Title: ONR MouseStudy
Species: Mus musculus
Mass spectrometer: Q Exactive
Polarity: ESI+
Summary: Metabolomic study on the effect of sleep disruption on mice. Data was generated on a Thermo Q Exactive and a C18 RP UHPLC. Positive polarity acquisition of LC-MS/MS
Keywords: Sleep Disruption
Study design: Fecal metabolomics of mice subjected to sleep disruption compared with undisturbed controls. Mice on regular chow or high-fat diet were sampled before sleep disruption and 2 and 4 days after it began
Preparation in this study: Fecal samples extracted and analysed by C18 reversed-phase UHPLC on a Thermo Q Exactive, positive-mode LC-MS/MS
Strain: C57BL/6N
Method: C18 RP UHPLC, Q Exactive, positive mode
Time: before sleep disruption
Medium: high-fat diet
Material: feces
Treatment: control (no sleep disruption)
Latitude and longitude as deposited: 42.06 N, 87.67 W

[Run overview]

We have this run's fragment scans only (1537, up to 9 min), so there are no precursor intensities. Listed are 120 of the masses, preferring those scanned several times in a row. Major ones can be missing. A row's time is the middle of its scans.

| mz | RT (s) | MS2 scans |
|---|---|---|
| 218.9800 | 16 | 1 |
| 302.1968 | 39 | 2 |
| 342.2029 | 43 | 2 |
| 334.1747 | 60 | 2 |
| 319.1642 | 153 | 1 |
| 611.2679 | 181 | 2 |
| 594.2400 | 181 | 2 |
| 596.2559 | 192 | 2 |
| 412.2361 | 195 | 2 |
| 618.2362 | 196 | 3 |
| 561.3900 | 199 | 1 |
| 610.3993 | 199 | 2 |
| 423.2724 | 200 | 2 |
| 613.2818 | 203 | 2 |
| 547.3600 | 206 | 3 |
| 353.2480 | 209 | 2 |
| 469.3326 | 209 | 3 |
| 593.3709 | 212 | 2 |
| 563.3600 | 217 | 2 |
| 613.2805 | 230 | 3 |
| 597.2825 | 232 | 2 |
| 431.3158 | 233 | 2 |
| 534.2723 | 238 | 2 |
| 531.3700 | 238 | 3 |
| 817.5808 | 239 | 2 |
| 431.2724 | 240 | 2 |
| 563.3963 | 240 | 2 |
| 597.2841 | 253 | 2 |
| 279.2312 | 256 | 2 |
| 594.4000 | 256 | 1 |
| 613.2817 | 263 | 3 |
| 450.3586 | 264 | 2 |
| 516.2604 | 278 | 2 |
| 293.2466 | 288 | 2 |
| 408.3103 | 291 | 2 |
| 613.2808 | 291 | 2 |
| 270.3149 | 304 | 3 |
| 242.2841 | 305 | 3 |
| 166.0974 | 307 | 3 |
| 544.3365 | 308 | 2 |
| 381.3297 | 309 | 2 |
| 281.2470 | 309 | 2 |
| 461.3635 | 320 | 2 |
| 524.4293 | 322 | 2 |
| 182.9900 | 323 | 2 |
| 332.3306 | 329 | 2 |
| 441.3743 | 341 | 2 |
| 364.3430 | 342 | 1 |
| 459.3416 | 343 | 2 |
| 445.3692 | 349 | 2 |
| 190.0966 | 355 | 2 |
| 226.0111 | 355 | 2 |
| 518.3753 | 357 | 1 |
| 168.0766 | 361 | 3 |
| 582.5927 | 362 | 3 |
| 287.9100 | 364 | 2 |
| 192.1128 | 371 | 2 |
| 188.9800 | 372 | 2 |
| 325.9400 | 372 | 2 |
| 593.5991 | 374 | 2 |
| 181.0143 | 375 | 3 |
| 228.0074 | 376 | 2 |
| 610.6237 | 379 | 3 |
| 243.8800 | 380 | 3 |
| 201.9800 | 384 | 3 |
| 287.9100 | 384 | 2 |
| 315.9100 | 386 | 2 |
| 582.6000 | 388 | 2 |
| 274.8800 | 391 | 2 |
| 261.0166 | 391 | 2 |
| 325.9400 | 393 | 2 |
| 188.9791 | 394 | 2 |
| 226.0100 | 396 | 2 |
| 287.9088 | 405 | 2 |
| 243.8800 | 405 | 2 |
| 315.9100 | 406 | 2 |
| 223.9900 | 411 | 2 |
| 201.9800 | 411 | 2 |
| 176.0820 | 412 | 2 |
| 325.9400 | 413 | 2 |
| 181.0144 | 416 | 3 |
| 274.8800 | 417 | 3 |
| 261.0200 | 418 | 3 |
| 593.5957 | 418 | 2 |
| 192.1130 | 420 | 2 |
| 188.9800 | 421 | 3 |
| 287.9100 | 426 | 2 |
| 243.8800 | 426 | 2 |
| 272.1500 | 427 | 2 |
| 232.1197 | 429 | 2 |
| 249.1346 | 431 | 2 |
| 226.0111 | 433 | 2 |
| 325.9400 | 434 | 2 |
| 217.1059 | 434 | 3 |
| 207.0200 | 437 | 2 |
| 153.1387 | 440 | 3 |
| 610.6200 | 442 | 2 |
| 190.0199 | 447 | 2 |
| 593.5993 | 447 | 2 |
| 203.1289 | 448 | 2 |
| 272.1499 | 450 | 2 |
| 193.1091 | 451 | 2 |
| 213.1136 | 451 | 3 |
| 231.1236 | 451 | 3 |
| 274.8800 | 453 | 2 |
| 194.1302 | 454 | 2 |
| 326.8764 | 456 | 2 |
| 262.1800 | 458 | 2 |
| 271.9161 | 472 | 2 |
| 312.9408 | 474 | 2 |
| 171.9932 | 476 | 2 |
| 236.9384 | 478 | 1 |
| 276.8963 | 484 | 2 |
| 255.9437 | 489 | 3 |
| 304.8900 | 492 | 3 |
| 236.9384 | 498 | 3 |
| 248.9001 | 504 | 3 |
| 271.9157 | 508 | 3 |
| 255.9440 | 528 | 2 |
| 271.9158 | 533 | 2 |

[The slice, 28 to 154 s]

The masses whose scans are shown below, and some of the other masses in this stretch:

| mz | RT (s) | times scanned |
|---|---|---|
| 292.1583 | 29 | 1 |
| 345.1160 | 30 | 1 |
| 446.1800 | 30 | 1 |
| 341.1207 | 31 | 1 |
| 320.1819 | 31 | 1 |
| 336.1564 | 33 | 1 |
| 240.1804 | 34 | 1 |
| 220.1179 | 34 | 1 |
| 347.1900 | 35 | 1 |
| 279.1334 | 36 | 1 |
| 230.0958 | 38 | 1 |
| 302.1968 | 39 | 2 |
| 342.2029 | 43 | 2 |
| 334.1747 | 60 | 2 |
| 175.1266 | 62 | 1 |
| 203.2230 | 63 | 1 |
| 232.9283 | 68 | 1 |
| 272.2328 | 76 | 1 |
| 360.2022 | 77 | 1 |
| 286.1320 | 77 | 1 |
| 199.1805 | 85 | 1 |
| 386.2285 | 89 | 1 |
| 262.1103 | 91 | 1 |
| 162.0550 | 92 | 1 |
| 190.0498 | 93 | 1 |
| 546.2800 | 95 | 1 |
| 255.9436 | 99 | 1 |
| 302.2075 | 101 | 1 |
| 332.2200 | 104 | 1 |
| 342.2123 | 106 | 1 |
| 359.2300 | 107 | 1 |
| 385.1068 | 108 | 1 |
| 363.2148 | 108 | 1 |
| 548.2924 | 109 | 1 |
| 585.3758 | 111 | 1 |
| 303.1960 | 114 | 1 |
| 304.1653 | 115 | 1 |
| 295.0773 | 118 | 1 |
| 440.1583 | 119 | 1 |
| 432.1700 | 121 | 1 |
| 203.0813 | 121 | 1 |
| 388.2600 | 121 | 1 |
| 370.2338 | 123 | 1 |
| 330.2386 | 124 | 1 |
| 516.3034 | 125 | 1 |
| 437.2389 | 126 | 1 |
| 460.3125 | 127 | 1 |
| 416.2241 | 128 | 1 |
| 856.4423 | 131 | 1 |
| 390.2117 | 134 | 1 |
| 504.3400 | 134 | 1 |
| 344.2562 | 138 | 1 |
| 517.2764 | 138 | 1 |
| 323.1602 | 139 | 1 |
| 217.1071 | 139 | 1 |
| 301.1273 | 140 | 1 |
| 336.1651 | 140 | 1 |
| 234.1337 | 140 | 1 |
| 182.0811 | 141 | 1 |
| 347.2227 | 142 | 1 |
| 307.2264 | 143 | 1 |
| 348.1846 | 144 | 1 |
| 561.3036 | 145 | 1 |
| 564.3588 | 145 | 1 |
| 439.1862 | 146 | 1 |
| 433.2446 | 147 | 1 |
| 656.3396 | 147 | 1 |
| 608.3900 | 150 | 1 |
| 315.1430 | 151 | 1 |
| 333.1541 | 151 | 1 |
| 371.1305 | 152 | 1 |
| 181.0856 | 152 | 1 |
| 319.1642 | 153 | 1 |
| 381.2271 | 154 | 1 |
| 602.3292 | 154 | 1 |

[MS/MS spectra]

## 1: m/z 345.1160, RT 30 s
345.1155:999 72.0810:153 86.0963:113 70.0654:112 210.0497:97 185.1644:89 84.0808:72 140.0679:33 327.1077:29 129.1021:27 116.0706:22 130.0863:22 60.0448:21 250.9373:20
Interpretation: Low-mass fragments fit 130.0863 C6H12NO2+, 116.0706 C5H10NO2+, 86.0963 C5H12N+, 84.0808 C5H10N+, 72.0810 C4H10N+, 70.0654 C4H8N+, 60.0448 C2H6NO+. Possible markers: 86.0963 (leucine or isoleucine immonium), 84.0808 (lysine or pipecolate immonium), 70.0654 (proline immonium).

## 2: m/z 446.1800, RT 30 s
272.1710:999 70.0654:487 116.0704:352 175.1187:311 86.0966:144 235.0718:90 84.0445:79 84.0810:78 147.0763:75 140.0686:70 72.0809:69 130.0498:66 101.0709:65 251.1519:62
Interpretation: Low-mass fragments fit 147.0763 C5H11N2O3+, 130.0498 C5H8NO3+, 116.0704 C5H10NO2+, 101.0709 C4H9N2O+, 86.0966 C5H12N+, 84.0810 C5H10N+, 84.0445 C4H6NO+, 72.0809 C4H10N+, 70.0654 C4H8N+. Possible markers: 70.0654 (proline immonium).

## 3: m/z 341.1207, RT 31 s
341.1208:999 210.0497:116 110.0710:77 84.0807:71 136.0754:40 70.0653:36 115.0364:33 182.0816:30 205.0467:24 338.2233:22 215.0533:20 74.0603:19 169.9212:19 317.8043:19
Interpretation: Low-mass fragments fit 110.0710 C5H8N3+, 84.0807 C5H10N+, 74.0603 C3H8NO+, 70.0653 C4H8N+. Possible markers: 110.0710 (histidine immonium), 84.0807 (lysine or pipecolate immonium), 70.0653 (proline immonium). Candidate ion formulas, none certain: C12H17N6O6+ 0.10.

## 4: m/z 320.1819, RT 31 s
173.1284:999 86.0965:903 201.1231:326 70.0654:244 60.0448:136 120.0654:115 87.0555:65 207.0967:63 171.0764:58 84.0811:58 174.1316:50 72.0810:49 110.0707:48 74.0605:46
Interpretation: C13H26N3O6+; most likely C13H25N3O6 as [M+H]+. No structure assigned. Confidence 0.97. Class: Polypeptides.
Chance of each structure for C13H25N3O6 [M+H]+:
  Leu-Ser-Thr, CC(C)CC(N)C(=O)NC(CO)C(=O)NC(C(=O)O)C(C)O: 0.21
  Ile-Ser-Thr, CCC(C)C(N)C(=O)NC(CO)C(=O)NC(C(=O)O)C(C)O: 0.04
  something else: 0.75
Annotated peaks:
  m/z 60.0448 C2H6NO+
  m/z 70.0654 C4H8N+
  m/z 72.0810 C4H10N+
  m/z 74.0605 C3H8NO+
  m/z 84.0811 C5H10N+
  m/z 86.0965 C5H12N+
  m/z 87.0555 C3H7N2O+
  m/z 110.0707 C5H8N3+
  m/z 120.0654 C4H10NO3+
  m/z 171.0764 C7H11N2O3+
  m/z 173.1284 C8H17N2O2+
  m/z 201.1231 C9H17N2O3+
  m/z 207.0967 C7H15N2O5+

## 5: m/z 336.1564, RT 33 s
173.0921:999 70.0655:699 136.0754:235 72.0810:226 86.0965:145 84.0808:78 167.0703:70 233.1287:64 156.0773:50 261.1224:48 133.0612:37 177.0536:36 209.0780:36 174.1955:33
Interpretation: [M+H]+ of C16H21N3O5; a weak lead is Tyr-Pro-Gly, NC(Cc1ccc(O)cc1)C(=O)N1CCCC1C(=O)NCC(=O)O or something close to it. Confidence 0.70. Class: Carboxylic acids and derivatives.
Annotated peaks:
  m/z 70.0655 C4H8N+
  m/z 72.0810 C4H10N+
  m/z 84.0808 C5H10N+
  m/z 86.0965 C5H12N+
  m/z 136.0754 C8H10NO+
  m/z 156.0773 C6H10N3O2+
  m/z 167.0703 C9H11O3+
  m/z 173.0921 C7H13N2O3+
  m/z 233.1287 C13H17N2O2+
  m/z 261.1224 C14H17N2O3+ loss of C2H5NO2

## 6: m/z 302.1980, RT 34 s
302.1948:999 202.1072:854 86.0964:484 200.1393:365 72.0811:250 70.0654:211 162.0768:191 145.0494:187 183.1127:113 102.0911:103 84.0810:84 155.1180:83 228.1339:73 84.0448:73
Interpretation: Low-mass fragments fit 155.1180 C8H15N2O+, 86.0964 C5H12N+, 84.0810 C5H10N+, 84.0448 C4H6NO+, 72.0811 C4H10N+, 70.0654 C4H8N+. Possible markers: 86.0964 (leucine or isoleucine immonium), 70.0654 (proline immonium).

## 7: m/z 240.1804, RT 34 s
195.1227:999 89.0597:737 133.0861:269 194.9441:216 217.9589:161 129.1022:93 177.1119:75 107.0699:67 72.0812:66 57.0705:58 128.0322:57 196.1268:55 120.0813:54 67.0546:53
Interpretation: C10H26NO5+; most likely C10H22O5 as [M+NH4]+. No structure assigned. Confidence 0.73. Class: Organooxygen compounds.
Chance of each structure for C10H22O5 [M+NH4]+:
  3,6,9,12-Tetraoxatetradecan-1-ol, CCOCCOCCOCCOCCO: 0.48
  something else: 0.52
Annotated peaks:
  m/z 57.0705 C4H9+
  m/z 67.0546 C5H7+
  m/z 89.0597 C4H9O2+
  m/z 107.0699 C4H11O3+
  m/z 177.1119 C8H17O4+
  m/z 195.1227 C8H19O5+ loss of C2H7N

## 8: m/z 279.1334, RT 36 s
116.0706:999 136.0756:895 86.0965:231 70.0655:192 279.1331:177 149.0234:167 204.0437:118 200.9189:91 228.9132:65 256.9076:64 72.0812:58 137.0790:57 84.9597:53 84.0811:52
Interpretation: C14H19N2O4+; most likely C14H18N2O4 as [M+H]+. No structure assigned. Confidence 0.98. Class: Carboxylic acids and derivatives.
Annotated peaks:
  m/z 70.0655 C4H8N+
  m/z 72.0812 C4H10N+
  m/z 84.0811 C5H10N+
  m/z 86.0965 C5H12N+
  m/z 116.0706 C5H10NO2+
  m/z 136.0756 C8H10NO+
  m/z 149.0234 C8H5O3+
  m/z 279.1331 precursor

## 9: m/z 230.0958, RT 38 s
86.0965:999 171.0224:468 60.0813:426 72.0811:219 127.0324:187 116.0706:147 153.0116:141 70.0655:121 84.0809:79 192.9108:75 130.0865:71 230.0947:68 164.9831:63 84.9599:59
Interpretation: Composition C9H16N3O2S+; not identified further. Confidence 0.98.
Chance of each structure for C9H16N3O2S [M+H]+:
  Ergothioneine, C[N+](C)(C)C(Cc1c[nH]c(=S)[nH]1)C(=O)O: 0.18
  something else: 0.82
Annotated peaks:
  m/z 60.0813 C3H10N+
  m/z 70.0655 C4H8N+
  m/z 72.0811 C4H10N+
  m/z 84.0809 C5H10N+
  m/z 86.0965 C5H12N+
  m/z 116.0706 C5H10NO2+
  m/z 127.0324 C5H7N2S+
  m/z 130.0865 C6H12NO2+
  m/z 153.0116 C6H5N2OS+
  m/z 171.0224 C6H7N2O2S+ loss of C3H9N
  m/z 230.0947 precursor

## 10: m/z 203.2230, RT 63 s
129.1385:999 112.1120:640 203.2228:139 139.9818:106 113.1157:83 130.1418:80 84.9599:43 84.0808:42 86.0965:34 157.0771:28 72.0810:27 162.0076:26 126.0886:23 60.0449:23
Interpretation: C10H26N4, seen as [M+H]+; assigned to Spermine, NCCCNCCCCNCCCN. Confidence 0.92. Class: Organonitrogen compounds.
Chance of each structure for C10H26N4 [M+H]+:
  Spermine, NCCCNCCCCNCCCN: 0.92
  something else: 0.08
Annotated peaks:
  m/z 84.0808 C5H10N+
  m/z 129.1385 C7H17N2+ (piece *CCCCNCCCN)
  m/z 203.2228 precursor

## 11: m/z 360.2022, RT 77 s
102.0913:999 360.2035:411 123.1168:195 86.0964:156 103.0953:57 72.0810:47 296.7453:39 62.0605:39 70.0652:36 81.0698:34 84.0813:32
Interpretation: C17H30NO7+; most likely C17H29NO7 as [M+H]+. No structure assigned. Confidence 0.90.
Chance of each structure for C17H29NO7 [M+H]+:
  CC1(C)CC(OC(=O)CC(CC(=O)O)C(=O)O)CC(C)(C)N1CCO (in silico): 0.13
  something else: 0.87
Annotated peaks:
  m/z 72.0810 C4H10N+
  m/z 86.0964 C5H12N+
  m/z 102.0913 C5H12NO+
  m/z 123.1168 C9H15+
  m/z 360.2035 precursor

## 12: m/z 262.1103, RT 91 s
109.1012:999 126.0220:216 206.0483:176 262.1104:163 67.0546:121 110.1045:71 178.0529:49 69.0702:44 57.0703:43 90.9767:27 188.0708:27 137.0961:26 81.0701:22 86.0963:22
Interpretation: Composition C11H20NO4S+; not identified further. Confidence 0.99.
Annotated peaks:
  m/z 57.0703 C4H9+
  m/z 67.0546 C5H7+
  m/z 69.0702 C5H9+
  m/z 109.1012 C8H13+
  m/z 126.0220 C2H8NO3S+
  m/z 178.0529 C6H12NO3S+ loss of C5H8O
  m/z 206.0483 C7H12NO4S+ loss of C4H8
  m/z 262.1104 precursor

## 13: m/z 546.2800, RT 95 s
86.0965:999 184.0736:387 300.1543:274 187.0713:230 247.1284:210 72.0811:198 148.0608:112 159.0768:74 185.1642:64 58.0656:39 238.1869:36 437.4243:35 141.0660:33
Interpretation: Low-mass fragments fit 86.0965 C5H12N+, 72.0811 C4H10N+. Candidate ion formulas, none certain: C28H40N3O8+ 0.10.

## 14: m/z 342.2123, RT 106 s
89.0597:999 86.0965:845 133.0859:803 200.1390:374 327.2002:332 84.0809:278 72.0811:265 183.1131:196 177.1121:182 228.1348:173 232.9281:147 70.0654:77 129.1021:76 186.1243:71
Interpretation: Low-mass fragments fit 89.0597 C4H9O2+, 86.0965 C5H12N+, 84.0809 C5H10N+, 72.0811 C4H10N+, 70.0654 C4H8N+. Possible markers: 89.0597 (polyethylene glycol unit), 86.0965 (leucine or isoleucine immonium), 84.0809 (lysine or pipecolate immonium). Candidate ion formulas, none certain: C14H32NO8+ 0.33.

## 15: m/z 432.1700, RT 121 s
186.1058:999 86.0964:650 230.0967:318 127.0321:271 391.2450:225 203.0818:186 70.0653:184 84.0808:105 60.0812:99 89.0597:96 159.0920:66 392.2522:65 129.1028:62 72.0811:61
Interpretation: Low-mass fragments fit 159.0920 C10H11N2+, 129.1028 C6H13N2O+, 89.0597 C4H9O2+, 86.0964 C5H12N+, 84.0808 C5H10N+, 72.0811 C4H10N+, 70.0653 C4H8N+, 60.0812 C3H10N+. Possible markers: 86.0964 (leucine or isoleucine immonium), 70.0653 (proline immonium). Candidate ion formulas, none certain: C20H26N5O4S+ 0.29.

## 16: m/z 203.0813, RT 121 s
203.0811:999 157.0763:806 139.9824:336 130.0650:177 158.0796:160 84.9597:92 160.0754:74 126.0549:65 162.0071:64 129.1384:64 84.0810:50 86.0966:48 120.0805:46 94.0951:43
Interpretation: Composition C11H11N2O2+; not identified further. Confidence 0.99.
Annotated peaks:
  m/z 120.0805 C8H10N+ loss of C3HNO2
  m/z 126.0549 C6H8NO2+ loss of C5H3N
  m/z 130.0650 C9H8N+ loss of C2H3NO2
  m/z 157.0763 C10H9N2+ loss of CH2O2
  m/z 160.0754 C10H10NO+ loss of HNCO
  m/z 203.0811 precursor

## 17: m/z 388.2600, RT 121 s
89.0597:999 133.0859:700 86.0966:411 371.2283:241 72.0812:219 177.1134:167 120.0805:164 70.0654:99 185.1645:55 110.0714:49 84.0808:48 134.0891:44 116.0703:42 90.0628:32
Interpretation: Low-mass fragments fit 120.0805 C8H10N+, 89.0597 C4H9O2+, 86.0966 C5H12N+, 72.0812 C4H10N+, 70.0654 C4H8N+. Possible markers: 120.0805 (phenylalanine immonium), 89.0597 (polyethylene glycol unit), 86.0966 (leucine or isoleucine immonium).

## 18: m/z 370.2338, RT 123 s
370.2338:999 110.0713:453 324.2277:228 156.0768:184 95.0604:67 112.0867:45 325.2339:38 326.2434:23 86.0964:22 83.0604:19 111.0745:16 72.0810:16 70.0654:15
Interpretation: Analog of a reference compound (CCCCCCCCCCCC(=O)NC(Cc1c[nH]cn1)C(=O)O); mass difference +31.9898, +O2. That gives C18H31N3O5 ([M+H]+). Most simply two more oxygens, position undetermined. Treat the relationship as a lead only.
Annotated peaks:
  m/z 83.0604 C4H7N2+
  m/z 95.0604 C5H7N2+
  m/z 110.0713 C5H8N3+
  m/z 112.0867 C5H10N3+
  m/z 156.0768 C6H10N3O2+
  m/z 324.2277 C17H30N3O3+ loss of CH2O2
  m/z 370.2338 precursor

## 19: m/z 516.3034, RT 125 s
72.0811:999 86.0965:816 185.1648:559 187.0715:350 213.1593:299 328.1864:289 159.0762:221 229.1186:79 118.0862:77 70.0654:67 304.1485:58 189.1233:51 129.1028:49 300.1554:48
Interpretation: C23H42N5O8+; most likely C23H41N5O8 as [M+H]+. No structure assigned. Confidence 0.99.
Annotated peaks:
  m/z 70.0654 C4H8N+
  m/z 72.0811 C4H10N+
  m/z 86.0965 C5H12N+
  m/z 118.0862 C5H12NO2+
  m/z 129.1028 C6H13N2O+
  m/z 159.0762 C6H11N2O3+
  m/z 185.1648 C10H21N2O+
  m/z 187.0715 C7H11N2O4+
  m/z 189.1233 C8H17N2O3+
  m/z 213.1593 C11H21N2O2+
  m/z 229.1186 C10H17N2O4+
  m/z 300.1554 C13H22N3O5+
  m/z 304.1485 C12H22N3O6+
  m/z 328.1864 C15H26N3O5+

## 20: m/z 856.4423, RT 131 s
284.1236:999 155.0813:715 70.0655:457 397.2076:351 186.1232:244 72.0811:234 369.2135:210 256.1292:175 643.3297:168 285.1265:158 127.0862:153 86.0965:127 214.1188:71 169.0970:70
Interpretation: C37H62N9O14+; most likely C37H61N9O14 as [M+H]+. No structure assigned. Confidence 0.96. Class: Carboxylic acids and derivatives.
Annotated peaks:
  m/z 70.0655 C4H8N+
  m/z 72.0811 C4H10N+
  m/z 86.0965 C5H12N+
  m/z 127.0862 C6H11N2O+
  m/z 155.0813 C7H11N2O2+
  m/z 169.0970 C8H13N2O2+
  m/z 186.1232 C8H16N3O2+
  m/z 214.1188 C9H16N3O3+
  m/z 284.1236 C12H18N3O5+

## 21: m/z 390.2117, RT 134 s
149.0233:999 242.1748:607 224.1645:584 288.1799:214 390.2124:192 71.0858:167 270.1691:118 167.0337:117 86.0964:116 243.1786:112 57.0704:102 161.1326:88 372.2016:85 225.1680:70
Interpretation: Best ion formula, uncertain: C18H32NO8+. This spectrum alone may not be enough to confirm it. Confidence 0.53.
Annotated peaks:
  m/z 57.0704 C4H9+
  m/z 71.0858 C5H11+
  m/z 86.0964 C5H12N+
  m/z 149.0233 C8H5O3+
  m/z 161.1326 C12H17+
  m/z 167.0337 C8H7O4+
  m/z 224.1645 C13H22NO2+
  m/z 242.1748 C13H24NO3+
  m/z 270.1691 C14H24NO4+
  m/z 288.1799 C14H26NO5+
  m/z 372.2016 C18H30NO7+ loss of H2O
  m/z 390.2124 precursor

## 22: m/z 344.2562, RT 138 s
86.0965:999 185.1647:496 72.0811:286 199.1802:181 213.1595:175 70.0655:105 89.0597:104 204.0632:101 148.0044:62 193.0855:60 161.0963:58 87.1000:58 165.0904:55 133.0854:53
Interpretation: C17H34N3O4+; most likely C17H33N3O4 as [M+H]+. No structure assigned. Confidence 0.92. Class: Polypeptides.
Annotated peaks:
  m/z 70.0655 C4H8N+
  m/z 72.0811 C4H10N+
  m/z 86.0965 C5H12N+
  m/z 161.0963 C11H13O+
  m/z 165.0904 C10H13O2+
  m/z 185.1647 C10H21N2O+
  m/z 199.1802 C11H23N2O+
  m/z 213.1595 C11H21N2O2+

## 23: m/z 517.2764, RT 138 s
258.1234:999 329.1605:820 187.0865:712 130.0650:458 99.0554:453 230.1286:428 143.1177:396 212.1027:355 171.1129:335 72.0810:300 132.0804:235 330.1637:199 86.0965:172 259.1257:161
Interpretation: C25H37N6O6+; most likely C25H36N6O6 as [M+H]+. No structure assigned. Confidence 0.96. Class: Polypeptides.
Chance of each structure for C25H36N6O6 [M+H]+:
  CC(N)C(=O)NC(Cc1c[nH]c2ccccc12)C(=O)NC(C)C(=O)NC(C(=O)NC(C)C(=O)O)C(C)C (in silico): 0.10
  something else: 0.90
Annotated peaks:
  m/z 72.0810 C4H10N+
  m/z 86.0965 C5H12N+
  m/z 99.0554 C4H7N2O+
  m/z 130.0650 C9H8N+
  m/z 132.0804 C9H10N+
  m/z 143.1177 C7H15N2O+
  m/z 171.1129 C8H15N2O2+
  m/z 187.0865 C11H11N2O+
  m/z 212.1027 C9H14N3O3+
  m/z 230.1286 C13H16N3O+
  m/z 258.1234 C14H16N3O2+
  m/z 329.1605 C17H21N4O3+

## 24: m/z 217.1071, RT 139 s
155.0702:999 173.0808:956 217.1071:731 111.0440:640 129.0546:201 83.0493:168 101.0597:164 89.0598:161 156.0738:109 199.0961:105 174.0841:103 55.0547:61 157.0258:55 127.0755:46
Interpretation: Composition C10H17O5+; not identified further. Confidence 0.99.
Annotated peaks:
  m/z 55.0547 C4H7+
  m/z 83.0493 C5H7O+
  m/z 89.0598 C4H9O2+
  m/z 101.0597 C5H9O2+
  m/z 111.0440 C6H7O2+
  m/z 127.0755 C7H11O2+ loss of C3H6O3
  m/z 129.0546 C6H9O3+ loss of C4H8O2
  m/z 155.0702 C8H11O3+ loss of C2H6O2
  m/z 173.0808 C8H13O4+ loss of C2H4O
  m/z 199.0961 C10H15O4+ loss of H2O
  m/z 217.1071 precursor

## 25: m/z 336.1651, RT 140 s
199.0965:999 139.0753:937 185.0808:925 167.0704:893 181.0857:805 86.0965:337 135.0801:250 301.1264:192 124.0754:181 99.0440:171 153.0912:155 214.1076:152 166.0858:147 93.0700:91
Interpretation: Composition C14H26NO8+; not identified further. Confidence 0.98.
Annotated peaks:
  m/z 93.0700 C7H9+
  m/z 99.0440 C5H7O2+
  m/z 135.0801 C9H11O+
  m/z 139.0753 C8H11O2+
  m/z 153.0912 C9H13O2+
  m/z 166.0858 C9H12NO2+
  m/z 167.0704 C9H11O3+
  m/z 181.0857 C10H13O3+
  m/z 185.0808 C9H13O4+
  m/z 199.0965 C10H15O4+
  m/z 214.1076 C10H16NO4+
  m/z 301.1264 C14H21O7+ loss of H2O + NH3

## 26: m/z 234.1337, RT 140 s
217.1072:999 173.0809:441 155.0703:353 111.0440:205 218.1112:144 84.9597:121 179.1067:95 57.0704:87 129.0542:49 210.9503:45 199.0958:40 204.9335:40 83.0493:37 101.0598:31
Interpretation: Composition C10H20NO5+; not identified further. Confidence 1.00.
Annotated peaks:
  m/z 57.0704 C4H9+
  m/z 111.0440 C6H7O2+
  m/z 129.0542 C6H9O3+
  m/z 155.0703 C8H11O3+
  m/z 173.0809 C8H13O4+ loss of C2H7NO
  m/z 199.0958 C10H15O4+ loss of H2O + NH3
  m/z 217.1072 C10H17O5+ loss of NH3

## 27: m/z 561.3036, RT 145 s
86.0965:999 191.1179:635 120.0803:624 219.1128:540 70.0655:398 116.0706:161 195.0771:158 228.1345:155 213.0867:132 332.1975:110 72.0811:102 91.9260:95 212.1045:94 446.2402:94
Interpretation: C27H41N6O7+; most likely C27H40N6O7 as [M+H]+. No structure assigned. Confidence 0.92. Class: Polypeptides.
Annotated peaks:
  m/z 70.0655 C4H8N+
  m/z 72.0811 C4H10N+
  m/z 86.0965 C5H12N+
  m/z 116.0706 C5H10NO2+
  m/z 120.0803 C8H10N+
  m/z 191.1179 C11H15N2O+
  m/z 195.0771 C9H11N2O3+
  m/z 213.0867 C9H13N2O4+
  m/z 219.1128 C12H15N2O2+
  m/z 228.1345 C10H18N3O3+
  m/z 332.1975 C18H26N3O3+
  m/z 446.2402 C22H32N5O5+

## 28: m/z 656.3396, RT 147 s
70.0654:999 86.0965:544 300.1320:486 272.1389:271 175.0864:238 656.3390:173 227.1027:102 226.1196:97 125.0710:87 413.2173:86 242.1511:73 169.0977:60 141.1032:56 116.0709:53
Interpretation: C32H46N7O8+; most likely C32H45N7O8 as [M+H]+. No structure assigned. Confidence 0.92. Class: Polypeptides.
Chance of each structure for C32H45N7O8 [M+H]+:
  CC(C)CC(NC(=O)C(Cc1c[nH]c2ccc(O)cc12)NC(=O)C1CCCN1)C(=O)NC(CCC(N)=O)C(=O)N1CCCC1C(=O)O (in silico): 0.11
  CCC(C)C(NC(=O)C(Cc1c[nH]c2ccc(O)cc12)NC(=O)C1CCCN1)C(=O)NC(CCC(N)=O)C(=O)N1CCCC1C(=O)O (in silico): 0.03
  something else: 0.86
Annotated peaks:
  m/z 70.0654 C4H8N+
  m/z 86.0965 C5H12N+
  m/z 116.0709 C5H10NO2+
  m/z 125.0710 C6H9N2O+
  m/z 169.0977 C8H13N2O2+
  m/z 175.0864 C10H11N2O+
  m/z 272.1389 C15H18N3O2+
  m/z 656.3390 precursor

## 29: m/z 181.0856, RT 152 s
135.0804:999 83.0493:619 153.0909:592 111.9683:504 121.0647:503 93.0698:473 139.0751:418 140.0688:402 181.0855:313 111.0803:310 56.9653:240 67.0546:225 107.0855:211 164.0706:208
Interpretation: Composition C10H13O3+; not identified further. Confidence 0.99.
Annotated peaks:
  m/z 67.0546 C5H7+
  m/z 83.0493 C5H7O+ loss of C5H6O2
  m/z 93.0698 C7H9+ loss of C3H4O3
  m/z 107.0855 C8H11+ loss of C2H2O3
  m/z 111.0803 C7H11O+ loss of C3H2O2
  m/z 121.0647 C8H9O+ loss of C2H4O2
  m/z 135.0804 C9H11O+ loss of CH2O2
  m/z 139.0751 C8H11O2+ loss of C2H2O
  m/z 153.0909 C9H13O2+ loss of CO
  m/z 181.0855 precursor

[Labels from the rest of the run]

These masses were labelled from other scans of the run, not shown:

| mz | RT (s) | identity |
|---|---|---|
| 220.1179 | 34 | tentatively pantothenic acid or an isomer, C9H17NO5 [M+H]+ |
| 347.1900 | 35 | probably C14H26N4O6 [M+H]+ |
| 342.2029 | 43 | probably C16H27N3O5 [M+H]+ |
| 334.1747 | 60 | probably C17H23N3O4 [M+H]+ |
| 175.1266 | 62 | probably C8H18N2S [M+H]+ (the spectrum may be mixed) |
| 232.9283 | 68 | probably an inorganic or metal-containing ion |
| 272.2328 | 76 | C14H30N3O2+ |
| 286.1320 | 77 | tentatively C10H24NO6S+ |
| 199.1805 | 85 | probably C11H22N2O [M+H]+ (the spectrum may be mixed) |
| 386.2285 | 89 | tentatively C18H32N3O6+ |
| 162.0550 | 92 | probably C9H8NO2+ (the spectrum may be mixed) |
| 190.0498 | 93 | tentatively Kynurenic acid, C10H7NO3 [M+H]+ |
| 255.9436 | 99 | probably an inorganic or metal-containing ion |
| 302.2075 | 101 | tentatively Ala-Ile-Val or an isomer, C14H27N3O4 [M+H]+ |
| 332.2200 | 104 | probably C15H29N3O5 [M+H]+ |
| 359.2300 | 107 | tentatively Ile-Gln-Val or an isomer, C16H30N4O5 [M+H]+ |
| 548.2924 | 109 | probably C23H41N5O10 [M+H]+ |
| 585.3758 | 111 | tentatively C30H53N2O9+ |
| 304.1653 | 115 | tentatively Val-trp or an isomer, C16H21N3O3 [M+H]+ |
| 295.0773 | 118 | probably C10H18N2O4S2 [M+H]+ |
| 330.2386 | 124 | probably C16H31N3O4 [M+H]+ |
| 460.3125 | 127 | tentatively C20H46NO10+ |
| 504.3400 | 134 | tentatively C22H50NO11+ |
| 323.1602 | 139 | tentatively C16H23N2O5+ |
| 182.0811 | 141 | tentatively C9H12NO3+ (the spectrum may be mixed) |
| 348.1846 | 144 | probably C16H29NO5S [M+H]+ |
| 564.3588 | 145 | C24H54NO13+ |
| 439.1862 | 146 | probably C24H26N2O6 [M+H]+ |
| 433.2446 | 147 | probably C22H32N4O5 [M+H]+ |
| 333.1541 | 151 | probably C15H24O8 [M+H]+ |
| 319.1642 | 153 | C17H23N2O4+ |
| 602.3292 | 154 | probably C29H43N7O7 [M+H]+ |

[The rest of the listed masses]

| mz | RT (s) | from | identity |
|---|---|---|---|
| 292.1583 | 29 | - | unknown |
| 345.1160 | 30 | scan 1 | unknown |
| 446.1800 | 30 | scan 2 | unknown |
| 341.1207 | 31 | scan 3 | unknown |
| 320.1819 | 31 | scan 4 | probably C13H25N3O6 [M+H]+ |
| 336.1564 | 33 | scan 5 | tentatively Tyr-Pro-Gly or an isomer, C16H21N3O5 [M+H]+ |
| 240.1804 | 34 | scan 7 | probably C10H22O5 [M+NH4]+ |
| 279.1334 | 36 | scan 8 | probably C14H18N2O4 [M+H]+ |
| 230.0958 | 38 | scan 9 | C9H16N3O2S+ |
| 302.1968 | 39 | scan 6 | unknown |
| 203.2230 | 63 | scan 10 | Spermine, C10H26N4 [M+H]+ |
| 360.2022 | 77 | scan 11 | probably C17H29NO7 [M+H]+ |
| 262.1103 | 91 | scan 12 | C11H20NO4S+ |
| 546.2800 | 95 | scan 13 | unknown |
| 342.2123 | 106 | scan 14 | unknown |
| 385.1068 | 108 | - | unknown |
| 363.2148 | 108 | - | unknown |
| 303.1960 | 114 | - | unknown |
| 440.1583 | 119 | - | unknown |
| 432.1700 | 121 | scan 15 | unknown |
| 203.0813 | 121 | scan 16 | C11H11N2O2+ |
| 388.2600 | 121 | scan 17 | unknown |
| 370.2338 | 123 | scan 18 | probably C18H31N3O5 [M+H]+ |
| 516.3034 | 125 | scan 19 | probably C23H41N5O8 [M+H]+ |
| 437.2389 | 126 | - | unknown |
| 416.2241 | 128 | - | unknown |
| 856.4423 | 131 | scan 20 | probably C37H61N9O14 [M+H]+ |
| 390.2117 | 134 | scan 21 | tentatively C18H32NO8+ |
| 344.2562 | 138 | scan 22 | probably C17H33N3O4 [M+H]+ |
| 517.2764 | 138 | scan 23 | probably C25H36N6O6 [M+H]+ |
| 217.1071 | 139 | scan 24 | C10H17O5+ |
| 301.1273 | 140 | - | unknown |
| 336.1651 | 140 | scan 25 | C14H26NO8+ |
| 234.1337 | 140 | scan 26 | C10H20NO5+ |
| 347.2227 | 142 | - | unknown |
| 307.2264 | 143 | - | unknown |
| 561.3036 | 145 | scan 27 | probably C27H40N6O7 [M+H]+ |
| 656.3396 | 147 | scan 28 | probably C32H45N7O8 [M+H]+ |
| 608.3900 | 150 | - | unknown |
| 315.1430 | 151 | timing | probably [M+H-H2O]+ of the molecule that gives 333.1541 (C15H24O8) |
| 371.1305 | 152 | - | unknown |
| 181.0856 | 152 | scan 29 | C10H13O3+ |
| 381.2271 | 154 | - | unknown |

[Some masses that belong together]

- At 151 s, 2 masses probably come from one molecule, C15H24O8: 333.1541 [M+H]+ and 315.1430 [M+H-H2O]+.